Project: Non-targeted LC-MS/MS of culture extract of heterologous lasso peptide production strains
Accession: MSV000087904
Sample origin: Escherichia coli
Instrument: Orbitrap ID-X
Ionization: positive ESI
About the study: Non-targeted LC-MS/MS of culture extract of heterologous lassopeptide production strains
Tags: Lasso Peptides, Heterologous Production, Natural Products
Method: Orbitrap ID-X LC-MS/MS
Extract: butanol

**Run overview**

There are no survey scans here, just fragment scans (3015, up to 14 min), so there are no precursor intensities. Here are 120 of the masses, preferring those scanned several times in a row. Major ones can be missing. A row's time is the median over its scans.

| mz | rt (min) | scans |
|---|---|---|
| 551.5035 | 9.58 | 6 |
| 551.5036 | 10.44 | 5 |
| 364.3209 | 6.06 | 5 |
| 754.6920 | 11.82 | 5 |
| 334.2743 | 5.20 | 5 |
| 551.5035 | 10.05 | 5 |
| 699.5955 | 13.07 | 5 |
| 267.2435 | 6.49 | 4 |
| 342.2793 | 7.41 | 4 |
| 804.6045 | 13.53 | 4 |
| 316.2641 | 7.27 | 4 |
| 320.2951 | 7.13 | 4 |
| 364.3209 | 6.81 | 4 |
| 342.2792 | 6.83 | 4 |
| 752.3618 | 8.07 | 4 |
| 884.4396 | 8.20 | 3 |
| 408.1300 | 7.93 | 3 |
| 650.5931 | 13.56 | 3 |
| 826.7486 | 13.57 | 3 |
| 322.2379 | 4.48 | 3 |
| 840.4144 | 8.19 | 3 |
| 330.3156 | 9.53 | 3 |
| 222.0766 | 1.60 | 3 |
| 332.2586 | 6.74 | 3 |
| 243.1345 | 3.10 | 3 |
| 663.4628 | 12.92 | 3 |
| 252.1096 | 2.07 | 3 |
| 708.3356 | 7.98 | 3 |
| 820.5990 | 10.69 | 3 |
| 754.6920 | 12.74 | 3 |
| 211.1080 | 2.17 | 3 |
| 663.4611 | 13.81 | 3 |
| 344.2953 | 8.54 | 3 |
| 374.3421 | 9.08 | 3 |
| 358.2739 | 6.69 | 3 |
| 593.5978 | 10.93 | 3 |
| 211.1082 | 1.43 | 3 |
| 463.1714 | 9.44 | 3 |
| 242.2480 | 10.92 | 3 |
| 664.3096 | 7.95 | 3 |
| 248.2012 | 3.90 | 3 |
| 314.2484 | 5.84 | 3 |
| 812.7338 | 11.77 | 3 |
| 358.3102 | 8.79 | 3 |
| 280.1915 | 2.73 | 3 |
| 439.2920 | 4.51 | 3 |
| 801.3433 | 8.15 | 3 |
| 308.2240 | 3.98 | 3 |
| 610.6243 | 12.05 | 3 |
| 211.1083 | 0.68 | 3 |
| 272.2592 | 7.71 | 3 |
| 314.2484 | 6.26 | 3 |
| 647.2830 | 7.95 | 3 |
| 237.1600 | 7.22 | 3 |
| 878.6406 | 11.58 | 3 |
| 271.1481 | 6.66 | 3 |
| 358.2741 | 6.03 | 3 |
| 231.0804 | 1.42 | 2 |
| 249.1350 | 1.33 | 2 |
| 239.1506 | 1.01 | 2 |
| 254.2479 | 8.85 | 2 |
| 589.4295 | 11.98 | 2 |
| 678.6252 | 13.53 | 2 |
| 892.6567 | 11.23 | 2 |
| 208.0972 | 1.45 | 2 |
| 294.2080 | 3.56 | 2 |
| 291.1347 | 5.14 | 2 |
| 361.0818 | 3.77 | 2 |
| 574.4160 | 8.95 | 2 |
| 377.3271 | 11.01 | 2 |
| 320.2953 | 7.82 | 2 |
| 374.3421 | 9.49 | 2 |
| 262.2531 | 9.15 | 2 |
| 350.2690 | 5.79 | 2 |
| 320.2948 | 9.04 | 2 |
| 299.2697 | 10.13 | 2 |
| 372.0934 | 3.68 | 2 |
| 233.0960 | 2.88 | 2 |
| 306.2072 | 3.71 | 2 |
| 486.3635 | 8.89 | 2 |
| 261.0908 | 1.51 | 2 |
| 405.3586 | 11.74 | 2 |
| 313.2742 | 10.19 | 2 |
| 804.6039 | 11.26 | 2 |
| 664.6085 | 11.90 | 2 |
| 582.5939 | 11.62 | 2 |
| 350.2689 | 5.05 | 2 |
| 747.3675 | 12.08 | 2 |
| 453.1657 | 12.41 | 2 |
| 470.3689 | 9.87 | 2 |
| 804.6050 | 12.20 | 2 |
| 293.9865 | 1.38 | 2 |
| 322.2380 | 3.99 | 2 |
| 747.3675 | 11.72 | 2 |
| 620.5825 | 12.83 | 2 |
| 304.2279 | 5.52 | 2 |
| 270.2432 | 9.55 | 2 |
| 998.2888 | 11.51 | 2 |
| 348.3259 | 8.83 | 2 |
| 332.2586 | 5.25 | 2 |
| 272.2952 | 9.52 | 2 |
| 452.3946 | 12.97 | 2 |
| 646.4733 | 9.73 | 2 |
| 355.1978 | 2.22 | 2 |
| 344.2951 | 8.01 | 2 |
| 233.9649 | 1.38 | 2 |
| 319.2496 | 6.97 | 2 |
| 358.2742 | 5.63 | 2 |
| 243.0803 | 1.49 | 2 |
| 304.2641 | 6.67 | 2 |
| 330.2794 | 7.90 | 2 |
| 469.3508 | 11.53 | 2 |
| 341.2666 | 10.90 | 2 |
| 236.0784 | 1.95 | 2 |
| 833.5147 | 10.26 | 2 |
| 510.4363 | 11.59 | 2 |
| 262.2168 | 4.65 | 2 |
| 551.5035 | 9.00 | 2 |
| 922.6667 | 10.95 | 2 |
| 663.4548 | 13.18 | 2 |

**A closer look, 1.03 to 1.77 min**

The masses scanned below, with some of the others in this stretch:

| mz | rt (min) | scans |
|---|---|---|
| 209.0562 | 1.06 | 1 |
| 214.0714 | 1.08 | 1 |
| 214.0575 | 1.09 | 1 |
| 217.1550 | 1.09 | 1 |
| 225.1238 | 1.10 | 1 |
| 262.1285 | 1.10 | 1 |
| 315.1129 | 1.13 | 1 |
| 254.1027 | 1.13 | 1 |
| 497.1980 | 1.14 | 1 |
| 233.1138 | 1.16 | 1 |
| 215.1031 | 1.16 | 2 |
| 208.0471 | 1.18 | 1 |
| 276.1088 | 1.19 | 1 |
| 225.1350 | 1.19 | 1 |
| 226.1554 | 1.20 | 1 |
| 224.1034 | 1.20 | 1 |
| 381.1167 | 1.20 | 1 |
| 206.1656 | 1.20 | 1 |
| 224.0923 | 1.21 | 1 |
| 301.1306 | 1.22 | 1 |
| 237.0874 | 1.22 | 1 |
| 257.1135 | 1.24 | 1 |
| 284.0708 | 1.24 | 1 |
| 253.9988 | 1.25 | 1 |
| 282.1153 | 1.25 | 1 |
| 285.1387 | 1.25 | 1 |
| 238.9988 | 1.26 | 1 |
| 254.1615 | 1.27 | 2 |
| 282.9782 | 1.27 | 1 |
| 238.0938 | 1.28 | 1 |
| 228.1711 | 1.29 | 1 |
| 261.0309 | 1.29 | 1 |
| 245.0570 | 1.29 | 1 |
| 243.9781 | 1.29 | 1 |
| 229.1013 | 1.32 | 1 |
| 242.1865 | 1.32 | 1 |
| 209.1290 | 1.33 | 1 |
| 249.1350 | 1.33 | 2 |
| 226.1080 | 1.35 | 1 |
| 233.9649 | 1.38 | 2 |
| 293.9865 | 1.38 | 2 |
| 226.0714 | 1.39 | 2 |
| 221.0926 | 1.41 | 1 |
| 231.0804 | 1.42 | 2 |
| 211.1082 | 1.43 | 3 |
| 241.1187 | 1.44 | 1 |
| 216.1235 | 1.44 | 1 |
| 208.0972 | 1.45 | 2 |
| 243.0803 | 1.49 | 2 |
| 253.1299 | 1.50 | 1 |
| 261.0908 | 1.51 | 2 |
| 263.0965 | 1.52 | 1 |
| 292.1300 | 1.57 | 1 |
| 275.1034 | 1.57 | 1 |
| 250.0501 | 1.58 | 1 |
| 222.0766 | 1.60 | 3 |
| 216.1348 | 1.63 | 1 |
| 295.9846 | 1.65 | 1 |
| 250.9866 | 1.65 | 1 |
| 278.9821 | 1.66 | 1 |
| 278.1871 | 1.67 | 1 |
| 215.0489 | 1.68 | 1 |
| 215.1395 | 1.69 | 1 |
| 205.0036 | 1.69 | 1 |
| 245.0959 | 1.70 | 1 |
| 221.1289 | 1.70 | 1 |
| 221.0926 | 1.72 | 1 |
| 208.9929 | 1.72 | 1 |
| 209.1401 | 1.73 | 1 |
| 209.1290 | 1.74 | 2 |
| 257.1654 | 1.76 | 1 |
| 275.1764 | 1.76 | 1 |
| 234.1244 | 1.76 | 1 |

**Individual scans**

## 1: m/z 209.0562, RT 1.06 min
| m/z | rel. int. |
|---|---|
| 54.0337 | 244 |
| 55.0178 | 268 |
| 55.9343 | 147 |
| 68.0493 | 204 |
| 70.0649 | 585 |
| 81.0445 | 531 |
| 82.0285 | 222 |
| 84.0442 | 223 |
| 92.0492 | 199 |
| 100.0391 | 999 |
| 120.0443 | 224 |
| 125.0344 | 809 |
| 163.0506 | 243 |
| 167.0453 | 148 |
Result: Composition C9H9N2O4+; not identified further. (p = 0.97).
Fragment ions: 54.0337 C3H4N+ loss of C6H5NO4; 55.0178 C3H3O+ loss of C6H6N2O3; 68.0493 C4H6N+ loss of C5H3NO4; 81.0445 C4H5N2+ loss of C5H4O4; 82.0285 C4H4NO+ loss of C5H5NO3; 84.0442 C4H6NO+ loss of C5H3NO3; 92.0492 C6H6N+ loss of C3H3NO4; 100.0391 C4H6NO2+ loss of C5H3NO2; 120.0443 C7H6NO+ loss of C2H3NO3; 125.0344 C5H5N2O2+ loss of C4H4O2; 163.0506 C8H7N2O2+ loss of CH2O2; 167.0453 C7H7N2O3+ loss of C2H2O

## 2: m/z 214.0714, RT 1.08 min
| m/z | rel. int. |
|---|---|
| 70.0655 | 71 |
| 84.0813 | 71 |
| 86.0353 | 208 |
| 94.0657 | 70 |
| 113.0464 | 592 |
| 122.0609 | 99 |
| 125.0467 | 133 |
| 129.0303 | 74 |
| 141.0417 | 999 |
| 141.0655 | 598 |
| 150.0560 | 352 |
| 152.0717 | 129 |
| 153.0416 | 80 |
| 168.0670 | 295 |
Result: C9H12NO5+; most likely C9H11NO5 as [M+H]+. No structure assigned. (p = 0.77).
Fragment ions: 70.0655 C4H8N+ loss of C5H4O5; 84.0813 C5H10N+ loss of C4H2O5; 94.0657 C6H8N+ loss of C3H4O5; 122.0609 C7H8NO+ loss of C2H4O4; 125.0467 C6H7NO2+•; 141.0417 C6H7NO3+•

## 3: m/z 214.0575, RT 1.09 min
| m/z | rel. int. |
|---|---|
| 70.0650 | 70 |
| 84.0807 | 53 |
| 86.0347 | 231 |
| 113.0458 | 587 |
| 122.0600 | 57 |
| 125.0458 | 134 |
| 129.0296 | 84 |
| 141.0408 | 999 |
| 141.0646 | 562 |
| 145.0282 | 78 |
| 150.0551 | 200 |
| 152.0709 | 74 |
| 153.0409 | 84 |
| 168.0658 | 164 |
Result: C6H8N5O4+; most likely C6H7N5O4 as [M+H]+. No structure assigned. (p = 0.97).
Fragment ions: 70.0650 C4H8N+ loss of C2N4O4; 125.0458 C4H5N4O+ loss of C2H3NO3; 129.0296 C4H5N2O3+ loss of C2H3N3O; 141.0408 C4H5N4O2+ loss of C2H3NO2; 153.0409 C5H5N4O2+ loss of CH3NO2

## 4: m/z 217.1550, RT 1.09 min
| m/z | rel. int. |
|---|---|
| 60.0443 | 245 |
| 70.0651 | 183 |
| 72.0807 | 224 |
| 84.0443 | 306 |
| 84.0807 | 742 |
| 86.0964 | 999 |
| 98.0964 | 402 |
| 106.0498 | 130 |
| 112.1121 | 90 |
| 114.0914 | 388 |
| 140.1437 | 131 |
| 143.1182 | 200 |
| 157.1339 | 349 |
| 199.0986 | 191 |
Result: C10H21N2O3+; most likely C10H20N2O3 as [M+H]+. No structure assigned. (p = 0.85).
Fragment ions: 60.0443 C2H6NO+ loss of C8H15NO2; 70.0651 C4H8N+ loss of C6H13NO3; 72.0807 C4H10N+ loss of C6H11NO3; 84.0443 C4H6NO+ loss of C6H15NO2; 84.0807 C5H10N+ loss of C5H11NO3; 86.0964 C5H12N+ loss of C5H9NO3; 98.0964 C6H12N+ loss of C4H9NO3; 106.0498 C3H8NO3+ loss of C7H13N; 112.1121 C7H14N+ loss of C3H7NO3; 114.0914 C6H12NO+ loss of C4H9NO2; 140.1437 C9H18N+ loss of CH3NO3; 143.1182 C7H15N2O+ loss of C3H6O2; 157.1339 C8H17N2O+ loss of C2H4O2

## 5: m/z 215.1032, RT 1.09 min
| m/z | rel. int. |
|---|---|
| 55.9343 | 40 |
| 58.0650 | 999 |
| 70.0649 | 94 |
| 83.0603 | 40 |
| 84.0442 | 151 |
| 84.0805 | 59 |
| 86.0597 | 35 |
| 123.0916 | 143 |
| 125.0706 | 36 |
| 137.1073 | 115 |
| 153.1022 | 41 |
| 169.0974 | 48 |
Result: Composition C9H15N2O4+; not identified further. (p = 0.99). Likely class: Carboxylic acids and derivatives. Possibly formed in the source.
Fragment ions: 58.0650 C3H8N+ loss of C6H7NO4; 70.0649 C4H8N+ loss of C5H7NO4; 84.0442 C4H6NO+ loss of C5H9NO3; 84.0805 C5H10N+ loss of C4H5NO4; 123.0916 C7H11N2+ loss of C2H4O4; 137.1073 C8H13N2+ loss of CH2O4; 153.1022 C8H13N2O+ loss of CH2O3; 169.0974 C8H13N2O2+ loss of CH2O2

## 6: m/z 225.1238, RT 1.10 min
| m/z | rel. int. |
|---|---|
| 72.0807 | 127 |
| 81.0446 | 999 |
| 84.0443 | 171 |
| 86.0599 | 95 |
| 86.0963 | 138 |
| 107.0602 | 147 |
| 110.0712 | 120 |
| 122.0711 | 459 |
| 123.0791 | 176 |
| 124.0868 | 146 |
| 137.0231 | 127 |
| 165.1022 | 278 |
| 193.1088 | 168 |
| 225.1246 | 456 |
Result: Best ion formula, uncertain: C11H17N2O3+. The call may need more than this one scan. (p = 0.83).
Fragment ions: 72.0807 C4H10N+ loss of C7H7NO3; 81.0446 C4H5N2+ loss of C7H12O3; 84.0443 C4H6NO+ loss of C7H11NO2; 86.0599 C4H8NO+ loss of C7H9NO2; 86.0963 C5H12N+ loss of C6H5NO3; 107.0602 C6H7N2+ loss of C5H10O3; 137.0231 C7H5O3+ loss of C4H12N2; 165.1022 C9H13N2O+ loss of C2H4O2; 225.1246 C11H17N2O3+ (precursor)

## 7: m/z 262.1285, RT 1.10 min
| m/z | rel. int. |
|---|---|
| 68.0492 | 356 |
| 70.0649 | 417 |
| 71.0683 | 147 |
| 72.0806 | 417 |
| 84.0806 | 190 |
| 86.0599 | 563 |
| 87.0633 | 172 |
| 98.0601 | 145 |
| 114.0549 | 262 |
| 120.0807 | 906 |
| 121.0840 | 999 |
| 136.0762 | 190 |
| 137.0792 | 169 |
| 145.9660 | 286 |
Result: Best ion formula, uncertain: C11H20NO6+. This scan alone may not settle the call. (p = 0.75).
Fragment ions: 68.0492 C4H6N+ loss of C7H14O6; 70.0649 C4H8N+ loss of C7H12O6; 72.0806 C4H10N+ loss of C7H10O6; 84.0806 C5H10N+ loss of C6H10O6; 86.0599 C4H8NO+ loss of C7H12O5; 98.0601 C5H8NO+ loss of C6H12O5; 114.0549 C5H8NO2+ loss of C6H12O4; 120.0807 C8H10N+; 136.0762 C8H10NO+

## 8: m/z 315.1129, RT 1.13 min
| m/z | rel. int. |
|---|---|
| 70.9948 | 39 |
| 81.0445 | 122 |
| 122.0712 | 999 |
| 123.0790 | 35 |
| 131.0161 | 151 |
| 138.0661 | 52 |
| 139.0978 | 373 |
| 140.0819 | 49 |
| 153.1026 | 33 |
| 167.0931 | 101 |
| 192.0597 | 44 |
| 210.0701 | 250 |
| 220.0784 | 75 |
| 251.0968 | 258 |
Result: Best ion formula, uncertain: C12H19N4O4S+. (p = 0.64).
Candidates for C12H18N4O4S [M+H]+, with the chance of each: CC(=C(CCO)S(=O)O)N(C=O)Cc1cnc(C)nc1N 12%; something else 88%
Fragment ions: 81.0445 C4H5N2+; 122.0712 C6H8N3+ loss of C6H11NO4S; 131.0161 C5H7O2S+ loss of C7H12N4O2; 138.0661 C6H8N3O+ loss of C6H11NO3S; 139.0978 C6H11N4+ loss of C6H8O4S; 140.0819 C6H10N3O+ loss of C6H9NO3S; 167.0931 C7H11N4O+ loss of C5H8O3S; 210.0701 C9H12N3OS+ loss of C3H7NO3; 251.0968 C11H15N4OS+ loss of CH2O2 + H2O

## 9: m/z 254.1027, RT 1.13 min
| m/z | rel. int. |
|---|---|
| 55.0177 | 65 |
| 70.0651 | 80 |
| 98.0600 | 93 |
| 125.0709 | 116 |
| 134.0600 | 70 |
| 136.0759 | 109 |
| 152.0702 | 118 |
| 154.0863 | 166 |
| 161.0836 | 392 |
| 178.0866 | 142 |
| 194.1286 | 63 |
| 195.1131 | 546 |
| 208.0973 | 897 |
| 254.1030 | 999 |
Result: Best ion formula, uncertain: C12H16NO5+. (p = 0.65).
Fragment ions: 55.0177 C3H3O+ loss of C9H13NO4; 70.0651 C4H8N+ loss of C8H8O5; 98.0600 C5H8NO+ loss of C7H8O4; 134.0600 C8H8NO+ loss of C4H8O4; 136.0759 C8H10NO+ loss of C4H6O4; 152.0702 C8H10NO2+ loss of C4H6O3; 154.0863 C8H12NO2+ loss of C4H4O3; 161.0836 C10H11NO+•; 178.0866 C10H12NO2+ loss of C2H4O3; 208.0973 C11H14NO3+ loss of CH2O2; 254.1030 C12H16NO5+ (precursor)

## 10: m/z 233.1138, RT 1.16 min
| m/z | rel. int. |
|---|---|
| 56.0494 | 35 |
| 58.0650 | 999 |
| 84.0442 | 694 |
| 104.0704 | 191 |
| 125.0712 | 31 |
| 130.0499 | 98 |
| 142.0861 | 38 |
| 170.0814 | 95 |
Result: [M+H]+ of C9H16N2O5, probably gamma-Glutamyl-2-aminobutyric acid, CCC(NC(=O)CCC(N)C(=O)O)C(=O)O. (p = 0.83). Likely class: Carboxylic acids and derivatives.
Candidates for C9H16N2O5 [M+H]+, with the chance of each: gamma-Glutamyl-2-aminobutyric acid, CCC(NC(=O)CCC(N)C(=O)O)C(=O)O 83%; something else 17%
Fragment ions: 58.0650 C3H8N+ loss of C6H9NO5; 84.0442 C4H6NO+ loss of C5H11NO4; 104.0704 C4H10NO2+ loss of C5H7NO3; 130.0499 C5H8NO3+ loss of C4H9NO2; 170.0814 C8H12NO3+ loss of CH5NO2

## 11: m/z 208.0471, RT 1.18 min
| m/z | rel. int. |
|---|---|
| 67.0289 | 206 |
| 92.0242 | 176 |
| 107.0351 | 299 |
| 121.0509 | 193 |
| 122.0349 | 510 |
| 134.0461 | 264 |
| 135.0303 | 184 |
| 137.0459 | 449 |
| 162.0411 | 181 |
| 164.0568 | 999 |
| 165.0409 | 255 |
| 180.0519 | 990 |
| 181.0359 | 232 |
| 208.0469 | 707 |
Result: C7H6N5O3+; most likely C7H5N5O3 as [M+H]+. No structure assigned. (p = 1.00).
Candidates for C7H5N5O3 [M+H]+, with the chance of each: Pterin-6-carboxylic acid, N=c1nc(O)c2nc(C(=O)O)cnc2[nH]1 23%; something else 77%
Fragment ions: 67.0289 C3H3N2+ loss of C4H3N3O3; 92.0242 C4H2N3+ loss of C3H4N2O3; 107.0351 C4H3N4+ loss of C3H3NO3; 121.0509 C5H5N4+ loss of C2HNO3; 122.0349 C5H4N3O+ loss of C2H2N2O2; 134.0461 C5H4N5+ loss of C2H2O3; 135.0303 C5H3N4O+ loss of C2H3NO2; 137.0459 C5H5N4O+ loss of C2HNO2; 162.0411 C6H4N5O+ loss of CH2O2; 164.0568 C6H6N5O+ loss of CO2; 165.0409 C6H5N4O2+ loss of HNCO; 180.0519 C6H6N5O2+ loss of CO; 181.0359 C6H5N4O3+ loss of HCN; 208.0469 C7H6N5O3+ (precursor)

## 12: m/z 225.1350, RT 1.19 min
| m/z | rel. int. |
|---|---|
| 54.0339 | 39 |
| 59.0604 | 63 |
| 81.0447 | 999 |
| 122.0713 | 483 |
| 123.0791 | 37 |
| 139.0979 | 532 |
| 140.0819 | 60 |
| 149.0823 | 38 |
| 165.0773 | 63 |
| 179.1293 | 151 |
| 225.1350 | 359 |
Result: C10H17N4O2+; most likely C10H16N4O2 as [M+H]+. No structure assigned. (p = 0.95). Likely class: Diazines.
Candidates for C10H16N4O2 [M+H]+, with the chance of each: CCC(O)C(=O)NCc1cnc(C)nc1N (in silico) 15%; something else 85%
Fragment ions: 59.0604 C2H7N2+ loss of C8H10N2O2; 81.0447 C4H5N2+ loss of C6H12N2O2; 122.0713 C6H8N3+ loss of C4H9NO2; 139.0979 C6H11N4+ loss of C4H6O2; 140.0819 C6H10N3O+ loss of C4H7NO; 165.0773 C7H9N4O+ loss of C3H8O; 179.1293 C9H15N4+ loss of CH2O2; 225.1350 C10H17N4O2+ (precursor)

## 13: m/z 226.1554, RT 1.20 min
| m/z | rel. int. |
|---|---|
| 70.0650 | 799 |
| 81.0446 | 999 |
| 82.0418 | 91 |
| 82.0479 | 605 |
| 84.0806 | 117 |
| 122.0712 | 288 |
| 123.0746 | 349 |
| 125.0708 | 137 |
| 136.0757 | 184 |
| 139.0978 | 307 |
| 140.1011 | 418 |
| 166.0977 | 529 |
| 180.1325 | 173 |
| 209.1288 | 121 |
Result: C11H20N3O2+; most likely C11H19N3O2 as [M+H]+. No structure assigned. (p = 0.83). Likely class: Carboxylic acids and derivatives.
Fragment ions: 70.0650 C4H8N+ loss of C7H12N2O2; 81.0446 C4H5N2+ loss of C7H15NO2; 84.0806 C5H10N+ loss of C6H10N2O2; 122.0712 C6H8N3+ loss of C5H12O2; 125.0708 C6H9N2O+ loss of C5H11NO; 136.0757 C8H10NO+ loss of C3H10N2O; 166.0977 C8H12N3O+ loss of C3H8O; 209.1288 C11H17N2O2+ loss of NH3

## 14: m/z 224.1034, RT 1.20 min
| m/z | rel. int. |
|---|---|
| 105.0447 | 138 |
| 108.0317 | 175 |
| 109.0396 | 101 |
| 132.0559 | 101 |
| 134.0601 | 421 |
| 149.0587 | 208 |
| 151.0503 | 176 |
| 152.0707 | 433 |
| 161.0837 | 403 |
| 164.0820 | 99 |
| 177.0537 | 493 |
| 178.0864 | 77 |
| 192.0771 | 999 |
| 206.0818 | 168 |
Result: C10H14N3O3+; most likely C10H13N3O3 as [M+H]+. No structure assigned. (p = 0.74).
Fragment ions: 105.0447 C6H5N2+ loss of C4H9NO3; 108.0317 C5H4N2O+•; 109.0396 C5H5N2O+ loss of C5H9NO2; 132.0559 C7H6N3+ loss of C3H8O3; 134.0601 C8H8NO+ loss of C2H6N2O2; 149.0587 C9H9O2+ loss of CH5N3O; 151.0503 C7H7N2O2+ loss of C3H7NO; 152.0707 C8H10NO2+ loss of C2H4N2O; 164.0820 C8H10N3O+ loss of C2H4O2; 192.0771 C9H10N3O2+ loss of CH4O

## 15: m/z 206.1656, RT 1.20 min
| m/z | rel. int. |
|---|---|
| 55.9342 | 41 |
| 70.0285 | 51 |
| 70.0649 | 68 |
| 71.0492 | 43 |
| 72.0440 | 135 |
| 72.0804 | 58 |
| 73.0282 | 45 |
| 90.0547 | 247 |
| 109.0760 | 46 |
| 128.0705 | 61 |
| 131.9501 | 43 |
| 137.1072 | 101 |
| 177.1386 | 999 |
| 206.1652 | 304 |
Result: C12H20N3+; most likely C12H19N3 as [M+H]+. No structure assigned. This scan alone may not settle the call. (p = 0.77).
Fragment ions: 70.0649 C4H8N+ loss of C8H12N2; 72.0804 C4H10N+ loss of C8H10N2; 109.0760 C6H9N2+ loss of C6H11N; 137.1072 C8H13N2+ loss of C4H7N; 177.1386 C11H17N2+ loss of CH3N; 206.1652 C12H20N3+ (precursor)

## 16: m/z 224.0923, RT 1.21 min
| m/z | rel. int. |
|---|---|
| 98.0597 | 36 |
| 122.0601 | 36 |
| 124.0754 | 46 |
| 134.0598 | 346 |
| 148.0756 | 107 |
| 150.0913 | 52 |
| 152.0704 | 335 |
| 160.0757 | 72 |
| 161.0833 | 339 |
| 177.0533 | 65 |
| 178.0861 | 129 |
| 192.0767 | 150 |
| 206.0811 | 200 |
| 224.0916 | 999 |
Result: Composition C11H14NO4+; not identified further. (p = 0.99).
Fragment ions: 98.0597 C5H8NO+ loss of C6H6O3; 122.0601 C7H8NO+ loss of C4H6O3; 124.0754 C7H10NO+ loss of C4H4O3; 134.0598 C8H8NO+ loss of C3H6O3; 148.0756 C9H10NO+ loss of C2H4O3; 150.0913 C9H12NO+ loss of C2H2O3; 152.0704 C8H10NO2+ loss of C3H4O2; 160.0757 C10H10NO+ loss of CH2O2 + H2O; 161.0833 C10H11NO+•; 178.0861 C10H12NO2+ loss of CH2O2; 206.0811 C11H12NO3+ loss of H2O; 224.0916 C11H14NO4+ (precursor)

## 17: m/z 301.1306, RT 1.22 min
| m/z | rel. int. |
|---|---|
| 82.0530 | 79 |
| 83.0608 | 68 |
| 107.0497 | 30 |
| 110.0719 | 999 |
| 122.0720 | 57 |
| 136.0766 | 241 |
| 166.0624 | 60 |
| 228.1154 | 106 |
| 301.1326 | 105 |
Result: C15H17N4O3+; most likely C15H16N4O3 as [M+H]+. No structure assigned. (p = 0.93). Likely class: Carboxylic acids and derivatives.
Candidates, with the chance of each: O=C1NC(Cc2cnc[nH]2)C(=O)NC1Cc1ccc(O)cc1 as [M+H]+ (in silico) 19%; YH dipeptide, NC(Cc1ccc(O)cc1)C(=O)NC(Cc1cnc[nH]1)C(=O)O as [M+H-H2O]+ 5%; something else 76%
Fragment ions: 83.0608 C4H7N2+; 110.0719 C5H8N3+ loss of C10H9NO3; 122.0720 C6H8N3+ loss of C9H9NO3; 301.1326 C15H17N4O3+ (precursor)

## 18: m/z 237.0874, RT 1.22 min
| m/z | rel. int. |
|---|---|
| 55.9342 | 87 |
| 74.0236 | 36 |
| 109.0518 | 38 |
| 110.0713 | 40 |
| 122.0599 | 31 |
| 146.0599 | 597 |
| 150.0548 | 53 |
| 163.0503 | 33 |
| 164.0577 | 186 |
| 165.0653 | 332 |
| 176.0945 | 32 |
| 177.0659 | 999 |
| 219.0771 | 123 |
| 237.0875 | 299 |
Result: Composition C11H13N2O4+; not identified further. (p = 1.00).
Fragment ions: 146.0599 C9H8NO+ loss of C2H5NO3; 150.0548 C8H8NO2+ loss of C3H5NO2; 164.0577 C8H8N2O2+•; 165.0653 C8H9N2O2+ loss of C3H4O2; 177.0659 C9H9N2O2+ loss of C2H4O2; 219.0771 C11H11N2O3+ loss of H2O; 237.0875 C11H13N2O4+ (precursor)

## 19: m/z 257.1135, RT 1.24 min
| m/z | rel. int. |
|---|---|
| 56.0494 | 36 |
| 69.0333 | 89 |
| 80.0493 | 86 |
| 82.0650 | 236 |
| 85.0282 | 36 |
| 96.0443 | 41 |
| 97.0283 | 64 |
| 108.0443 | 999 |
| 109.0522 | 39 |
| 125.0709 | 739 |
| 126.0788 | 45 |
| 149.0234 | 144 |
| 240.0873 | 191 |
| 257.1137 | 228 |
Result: [M+H]+ of C11H16N2O5; best candidate, uncertain: 1-(beta-Ribofuranosyl)-1,4-dihydronicotinamide, NC(=O)C1=CN(C2OC(CO)C(O)C2O)C=CC1. (p = 0.52).
Candidates for C11H16N2O5 [M+H]+, with the chance of each: 1-(beta-Ribofuranosyl)-1,4-dihydronicotinamide, NC(=O)C1=CN(C2OC(CO)C(O)C2O)C=CC1 52%; something else 48%
Fragment ions: 69.0333 C4H5O+ loss of C7H12N2O4; 80.0493 C5H6N+ loss of C6H11NO5; 82.0650 C5H8N+ loss of C6H9NO5; 96.0443 C5H6NO+ loss of C6H11NO4; 97.0283 C5H5O2+ loss of C6H12N2O3; 108.0443 C6H6NO+ loss of C5H11NO4; 125.0709 C6H9N2O+ loss of C5H8O4; 149.0234 C8H5O3+; 240.0873 C11H14NO5+ loss of NH3; 257.1137 C11H17N2O5+ (precursor)

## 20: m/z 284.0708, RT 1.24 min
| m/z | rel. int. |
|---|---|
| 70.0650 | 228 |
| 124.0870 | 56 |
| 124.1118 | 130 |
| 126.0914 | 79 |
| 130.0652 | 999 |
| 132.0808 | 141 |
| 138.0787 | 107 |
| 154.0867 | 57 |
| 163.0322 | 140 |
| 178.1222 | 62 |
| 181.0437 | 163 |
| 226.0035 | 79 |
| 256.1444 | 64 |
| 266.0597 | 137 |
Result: Losses from the precursor: H2O to 266.0597. Formula candidates: C11H14N3O4S+ 0.73. If right, neutral C11H13N3O4S, [M+H]+. Assuming C11H14N3O4S+: peaks explained: 266.0597 C11H12N3O3S+, 181.0437 C8H9N2OS+, 163.0322 C8H7N2S+, 154.0867 C8H12NO2+, 132.0808 C9H10N+, 130.0652 C9H8N+, 126.0914 C7H12NO+, 124.1118 C8H14N+, 124.0870 C6H10N3+, 70.0650 C4H8N+.

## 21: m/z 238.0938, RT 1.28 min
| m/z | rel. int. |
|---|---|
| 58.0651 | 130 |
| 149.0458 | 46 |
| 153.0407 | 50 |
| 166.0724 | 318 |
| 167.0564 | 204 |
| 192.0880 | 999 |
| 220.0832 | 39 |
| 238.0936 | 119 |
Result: C9H12N5O3+; most likely C9H11N5O3 as [M+H]+. No structure assigned. (p = 0.99).
Fragment ions: 58.0651 C3H8N+ loss of C6H4N4O3; 149.0458 C6H5N4O+ loss of C3H7NO2; 153.0407 C5H5N4O2+ loss of C4H7NO; 166.0724 C6H8N5O+ loss of C3H4O2; 167.0564 C6H7N4O2+ loss of C3H5NO; 192.0880 C8H10N5O+ loss of CH2O2; 238.0936 C9H12N5O3+ (precursor)

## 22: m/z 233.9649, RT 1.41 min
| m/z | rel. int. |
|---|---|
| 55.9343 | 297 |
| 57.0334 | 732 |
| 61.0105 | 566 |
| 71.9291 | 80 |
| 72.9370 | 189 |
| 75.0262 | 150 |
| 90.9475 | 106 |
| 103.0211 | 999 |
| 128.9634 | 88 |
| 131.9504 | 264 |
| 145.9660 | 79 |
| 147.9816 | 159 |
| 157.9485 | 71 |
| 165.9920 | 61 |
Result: Unassigned.

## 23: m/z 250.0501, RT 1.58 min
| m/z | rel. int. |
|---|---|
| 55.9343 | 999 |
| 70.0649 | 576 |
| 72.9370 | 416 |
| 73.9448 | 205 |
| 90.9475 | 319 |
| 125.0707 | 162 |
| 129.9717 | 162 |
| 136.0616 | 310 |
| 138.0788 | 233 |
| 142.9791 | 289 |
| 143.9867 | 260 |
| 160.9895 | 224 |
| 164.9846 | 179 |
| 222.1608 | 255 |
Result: Reads as inorganic or metal-containing ion. (p = 0.80)

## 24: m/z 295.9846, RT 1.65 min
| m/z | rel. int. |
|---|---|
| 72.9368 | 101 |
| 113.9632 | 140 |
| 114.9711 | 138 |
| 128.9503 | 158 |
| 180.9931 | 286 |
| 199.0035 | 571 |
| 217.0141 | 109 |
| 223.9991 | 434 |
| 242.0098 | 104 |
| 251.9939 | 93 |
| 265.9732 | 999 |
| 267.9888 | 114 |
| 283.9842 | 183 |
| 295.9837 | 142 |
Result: Probably not a sample metabolite as such: iron adduct ion, FeC8H8N4O5+. (p = 0.80)

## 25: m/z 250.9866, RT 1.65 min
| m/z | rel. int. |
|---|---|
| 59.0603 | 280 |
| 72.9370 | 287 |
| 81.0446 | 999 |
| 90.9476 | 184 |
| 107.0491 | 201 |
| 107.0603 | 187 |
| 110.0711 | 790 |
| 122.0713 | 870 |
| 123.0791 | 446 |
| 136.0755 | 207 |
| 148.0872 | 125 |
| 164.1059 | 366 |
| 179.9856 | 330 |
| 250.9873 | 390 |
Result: No confident match or formula.

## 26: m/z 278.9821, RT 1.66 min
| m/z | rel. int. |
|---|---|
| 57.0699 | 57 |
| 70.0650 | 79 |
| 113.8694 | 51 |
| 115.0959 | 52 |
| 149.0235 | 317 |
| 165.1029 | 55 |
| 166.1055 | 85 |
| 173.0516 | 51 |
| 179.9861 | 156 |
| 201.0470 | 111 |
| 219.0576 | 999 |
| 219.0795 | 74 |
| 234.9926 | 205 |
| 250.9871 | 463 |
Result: Losses from the precursor: CO to 250.9871, CO2 to 234.9926. Small ions: 70.0650 C4H8N+, 57.0699 C4H9+.

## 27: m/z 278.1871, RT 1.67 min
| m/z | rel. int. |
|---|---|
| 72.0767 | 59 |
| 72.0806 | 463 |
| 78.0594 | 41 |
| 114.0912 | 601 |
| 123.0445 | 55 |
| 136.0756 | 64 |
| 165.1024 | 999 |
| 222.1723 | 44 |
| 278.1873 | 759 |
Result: Best ion formula, uncertain: C15H24N3O2+. (p = 0.61).
Fragment ions: 72.0806 C4H10N+; 114.0912 C6H12NO+ loss of C9H12N2O; 123.0445 C7H7O2+ loss of C8H17N3; 136.0756 C8H10NO+ loss of C7H14N2O; 165.1024 C9H13N2O+ loss of C6H11NO; 278.1873 C15H24N3O2+ (precursor)

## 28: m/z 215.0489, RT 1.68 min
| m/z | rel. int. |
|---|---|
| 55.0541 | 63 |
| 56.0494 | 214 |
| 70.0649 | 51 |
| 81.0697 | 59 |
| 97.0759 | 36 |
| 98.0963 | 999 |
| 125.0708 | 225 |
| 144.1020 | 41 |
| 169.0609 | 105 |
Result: Best ion formula, uncertain: C8H11N2O3S+. This scan alone may not settle the call. Some main peaks are unassigned, so the spectrum may be mixed.

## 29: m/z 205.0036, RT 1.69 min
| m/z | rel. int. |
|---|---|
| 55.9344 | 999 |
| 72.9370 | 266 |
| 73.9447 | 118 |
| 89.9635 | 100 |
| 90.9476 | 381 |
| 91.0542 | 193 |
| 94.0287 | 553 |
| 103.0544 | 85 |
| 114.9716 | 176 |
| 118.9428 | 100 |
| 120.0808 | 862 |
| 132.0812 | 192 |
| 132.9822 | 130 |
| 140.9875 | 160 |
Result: Probably not a sample metabolite as such: iron adduct ion, FeC5H11NO4+. (p = 0.93)

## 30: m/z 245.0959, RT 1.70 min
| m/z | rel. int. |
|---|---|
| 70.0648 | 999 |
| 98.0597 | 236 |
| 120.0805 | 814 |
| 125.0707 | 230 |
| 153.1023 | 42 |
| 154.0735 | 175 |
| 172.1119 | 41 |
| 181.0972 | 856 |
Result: C10H17N2O3S+; most likely C10H16N2O3S as [M+H]+. No structure assigned. (p = 1.00). Likely class: Carboxylic acids and derivatives.
Candidates for C10H16N2O3S [M+H]+, with the chance of each: Cyclo(L-Pro-OMet), C[S+]([O-])CCC1NC(=O)C2CCCN2C1=O 55%; something else 45%
Fragment ions: 70.0648 C4H8N+ loss of C6H9NO3S; 98.0597 C5H8NO+ loss of C5H9NO2S; 120.0805 C8H10N+ loss of C2H7NO3S; 125.0707 C6H9N2O+ loss of C4H8O2S; 153.1023 C8H13N2O+ loss of C2H4O2S; 154.0735 C7H10N2O2+•; 181.0972 C9H13N2O2+ loss of CH4OS

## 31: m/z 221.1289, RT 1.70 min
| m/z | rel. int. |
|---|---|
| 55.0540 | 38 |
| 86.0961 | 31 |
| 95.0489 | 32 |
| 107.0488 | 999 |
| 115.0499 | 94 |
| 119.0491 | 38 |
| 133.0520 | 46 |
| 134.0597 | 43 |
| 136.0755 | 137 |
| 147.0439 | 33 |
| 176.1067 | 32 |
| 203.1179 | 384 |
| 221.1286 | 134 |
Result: C12H17N2O2+; most likely C12H16N2O2 as [M+H]+. No structure assigned. (p = 0.75).
Fragment ions: 107.0488 C7H7O+ loss of C5H10N2O; 115.0499 C4H7N2O2+ loss of C8H10; 134.0597 C8H8NO+ loss of C4H9NO; 136.0755 C8H10NO+ loss of C4H7NO; 203.1179 C12H15N2O+ loss of H2O; 221.1286 C12H17N2O2+ (precursor)

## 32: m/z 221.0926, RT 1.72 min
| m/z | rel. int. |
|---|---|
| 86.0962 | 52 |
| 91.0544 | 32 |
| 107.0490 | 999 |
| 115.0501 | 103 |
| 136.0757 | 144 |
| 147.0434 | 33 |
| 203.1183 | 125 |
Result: Tentatively O=C1CNC(=O)C(Cc2ccc(O)cc2)N1 or a related isomer (C11H12N2O3, [M+H]+). (p = 0.70). Likely class: Carboxylic acids and derivatives.
Fragment ions: 107.0490 C7H7O+ loss of C4H6N2O2; 115.0501 C4H7N2O2+ loss of C7H6O; 136.0757 C8H10NO+ loss of C3H3NO2

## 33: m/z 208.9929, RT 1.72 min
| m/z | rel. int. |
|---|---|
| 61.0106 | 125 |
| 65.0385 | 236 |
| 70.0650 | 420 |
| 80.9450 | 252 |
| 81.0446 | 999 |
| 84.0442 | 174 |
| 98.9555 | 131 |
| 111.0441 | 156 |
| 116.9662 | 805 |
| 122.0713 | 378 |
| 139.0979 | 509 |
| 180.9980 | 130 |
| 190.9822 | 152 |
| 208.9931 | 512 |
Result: Losses from the precursor: H2O to 190.9822, CO to 180.9980.

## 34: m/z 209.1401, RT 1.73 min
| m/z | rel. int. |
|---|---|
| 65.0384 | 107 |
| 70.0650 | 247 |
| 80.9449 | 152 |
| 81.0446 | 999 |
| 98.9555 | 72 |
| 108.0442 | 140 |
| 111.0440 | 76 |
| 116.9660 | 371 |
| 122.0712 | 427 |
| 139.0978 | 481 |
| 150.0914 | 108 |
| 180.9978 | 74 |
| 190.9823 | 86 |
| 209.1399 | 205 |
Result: Tentatively N-[(4-amino-2-methylpyrimidin-5-yl)methyl]butanamide, CCCC(=O)NCc1cnc(C)nc1N or a related isomer (C10H16N4O, [M+H]+). (p = 0.51).
Candidates for C10H16N4O [M+H]+, with the chance of each: N-[(4-amino-2-methylpyrimidin-5-yl)methyl]butanamide, CCCC(=O)NCc1cnc(C)nc1N 29%; Cc1ncc(CNC(=O)C(C)C)c(N)n1 5%; something else 66%
Fragment ions: 65.0384 C5H5+ loss of C5H12N4O; 70.0650 C4H8N+ loss of C6H9N3O; 81.0446 C4H5N2+ loss of C6H12N2O; 108.0442 C6H6NO+ loss of C4H11N3; 122.0712 C6H8N3+ loss of C4H9NO; 139.0978 C6H11N4+ loss of C4H6O; 150.0914 C9H12NO+ loss of CH5N3; 209.1399 C10H17N4O+ (precursor)

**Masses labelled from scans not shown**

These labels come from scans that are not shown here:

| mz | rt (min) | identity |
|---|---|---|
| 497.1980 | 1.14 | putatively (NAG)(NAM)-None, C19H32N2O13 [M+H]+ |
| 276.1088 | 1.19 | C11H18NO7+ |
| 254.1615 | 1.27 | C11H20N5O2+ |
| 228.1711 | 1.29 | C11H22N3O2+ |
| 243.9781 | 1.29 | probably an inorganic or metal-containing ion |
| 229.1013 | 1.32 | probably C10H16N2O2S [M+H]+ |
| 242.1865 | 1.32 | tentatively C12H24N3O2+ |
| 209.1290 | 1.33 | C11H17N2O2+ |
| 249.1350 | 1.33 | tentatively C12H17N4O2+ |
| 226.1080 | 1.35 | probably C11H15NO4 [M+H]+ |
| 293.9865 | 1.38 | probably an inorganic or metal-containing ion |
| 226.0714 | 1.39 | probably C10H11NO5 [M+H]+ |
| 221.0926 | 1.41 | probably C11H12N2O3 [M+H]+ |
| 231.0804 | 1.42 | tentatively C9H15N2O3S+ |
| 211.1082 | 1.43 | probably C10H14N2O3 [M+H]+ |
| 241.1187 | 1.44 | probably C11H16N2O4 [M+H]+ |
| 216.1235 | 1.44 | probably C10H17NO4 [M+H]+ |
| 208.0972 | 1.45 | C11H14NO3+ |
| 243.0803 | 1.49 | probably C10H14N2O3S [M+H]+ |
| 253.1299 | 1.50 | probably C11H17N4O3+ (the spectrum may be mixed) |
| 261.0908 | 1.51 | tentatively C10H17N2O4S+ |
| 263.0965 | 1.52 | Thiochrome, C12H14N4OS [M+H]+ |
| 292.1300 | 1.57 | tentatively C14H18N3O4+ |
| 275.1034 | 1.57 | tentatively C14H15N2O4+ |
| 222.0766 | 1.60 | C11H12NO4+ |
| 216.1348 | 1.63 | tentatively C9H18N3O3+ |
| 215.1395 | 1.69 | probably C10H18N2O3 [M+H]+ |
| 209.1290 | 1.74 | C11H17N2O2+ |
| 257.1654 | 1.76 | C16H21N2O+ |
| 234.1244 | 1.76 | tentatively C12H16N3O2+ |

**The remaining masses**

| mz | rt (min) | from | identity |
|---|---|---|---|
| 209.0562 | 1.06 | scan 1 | C9H9N2O4+ |
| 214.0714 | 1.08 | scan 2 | probably C9H11NO5 [M+H]+ |
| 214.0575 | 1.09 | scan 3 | probably C6H7N5O4 [M+H]+ |
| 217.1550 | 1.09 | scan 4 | probably C10H20N2O3 [M+H]+ |
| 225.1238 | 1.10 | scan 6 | tentatively C11H17N2O3+ |
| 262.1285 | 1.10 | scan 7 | tentatively C11H20NO6+ |
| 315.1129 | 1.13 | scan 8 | tentatively C12H19N4O4S+ |
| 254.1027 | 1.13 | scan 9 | tentatively C12H16NO5+ |
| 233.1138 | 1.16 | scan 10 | likely gamma-Glutamyl-2-aminobutyric acid, C9H16N2O5 [M+H]+ |
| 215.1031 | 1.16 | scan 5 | C9H15N2O4+ |
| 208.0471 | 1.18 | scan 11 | probably C7H5N5O3 [M+H]+ |
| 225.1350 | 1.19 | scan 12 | probably C10H16N4O2 [M+H]+ |
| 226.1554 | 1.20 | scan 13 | probably C11H19N3O2 [M+H]+ |
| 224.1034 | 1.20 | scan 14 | probably C10H13N3O3 [M+H]+ |
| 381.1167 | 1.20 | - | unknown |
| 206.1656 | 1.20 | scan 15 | probably C12H19N3 [M+H]+ |
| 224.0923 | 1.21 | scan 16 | C11H14NO4+ |
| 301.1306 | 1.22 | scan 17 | probably C15H16N4O3 [M+H]+ |
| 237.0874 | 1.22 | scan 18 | C11H13N2O4+ |
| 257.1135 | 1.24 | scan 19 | tentatively 1-(beta-Ribofuranosyl)-1,4-dihydronicotinamide, C11H16N2O5 [M+H]+ |
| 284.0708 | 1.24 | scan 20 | unknown |
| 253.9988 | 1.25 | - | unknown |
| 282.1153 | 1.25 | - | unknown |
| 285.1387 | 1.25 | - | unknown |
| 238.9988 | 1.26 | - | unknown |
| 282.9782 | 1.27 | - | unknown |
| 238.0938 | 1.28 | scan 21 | probably C9H11N5O3 [M+H]+ |
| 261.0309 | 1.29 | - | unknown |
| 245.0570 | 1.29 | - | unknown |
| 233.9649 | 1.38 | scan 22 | unknown |
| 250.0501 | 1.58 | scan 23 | probably an inorganic or metal-containing ion |
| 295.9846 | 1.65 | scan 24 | probably an iron adduct ion |
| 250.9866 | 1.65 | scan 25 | unknown |
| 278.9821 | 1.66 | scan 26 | unknown |
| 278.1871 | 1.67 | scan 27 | tentatively C15H24N3O2+ |
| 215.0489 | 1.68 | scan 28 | tentatively C8H11N2O3S+ (the spectrum may be mixed) |
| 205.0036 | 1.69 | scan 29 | probably an iron adduct ion |
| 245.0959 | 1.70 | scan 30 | probably C10H16N2O3S [M+H]+ |
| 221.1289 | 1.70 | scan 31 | probably C12H16N2O2 [M+H]+ |
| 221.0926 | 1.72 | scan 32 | tentatively O=C1CNC(=O)C(Cc2ccc(O)cc2)N1 or an isomer, C11H12N2O3 [M+H]+ |
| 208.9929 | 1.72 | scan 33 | unknown |
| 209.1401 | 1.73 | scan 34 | tentatively N-[(4-amino-2-methylpyrimidin-5-yl)methyl]butanamide or an isomer, C10H16N4O [M+H]+ |
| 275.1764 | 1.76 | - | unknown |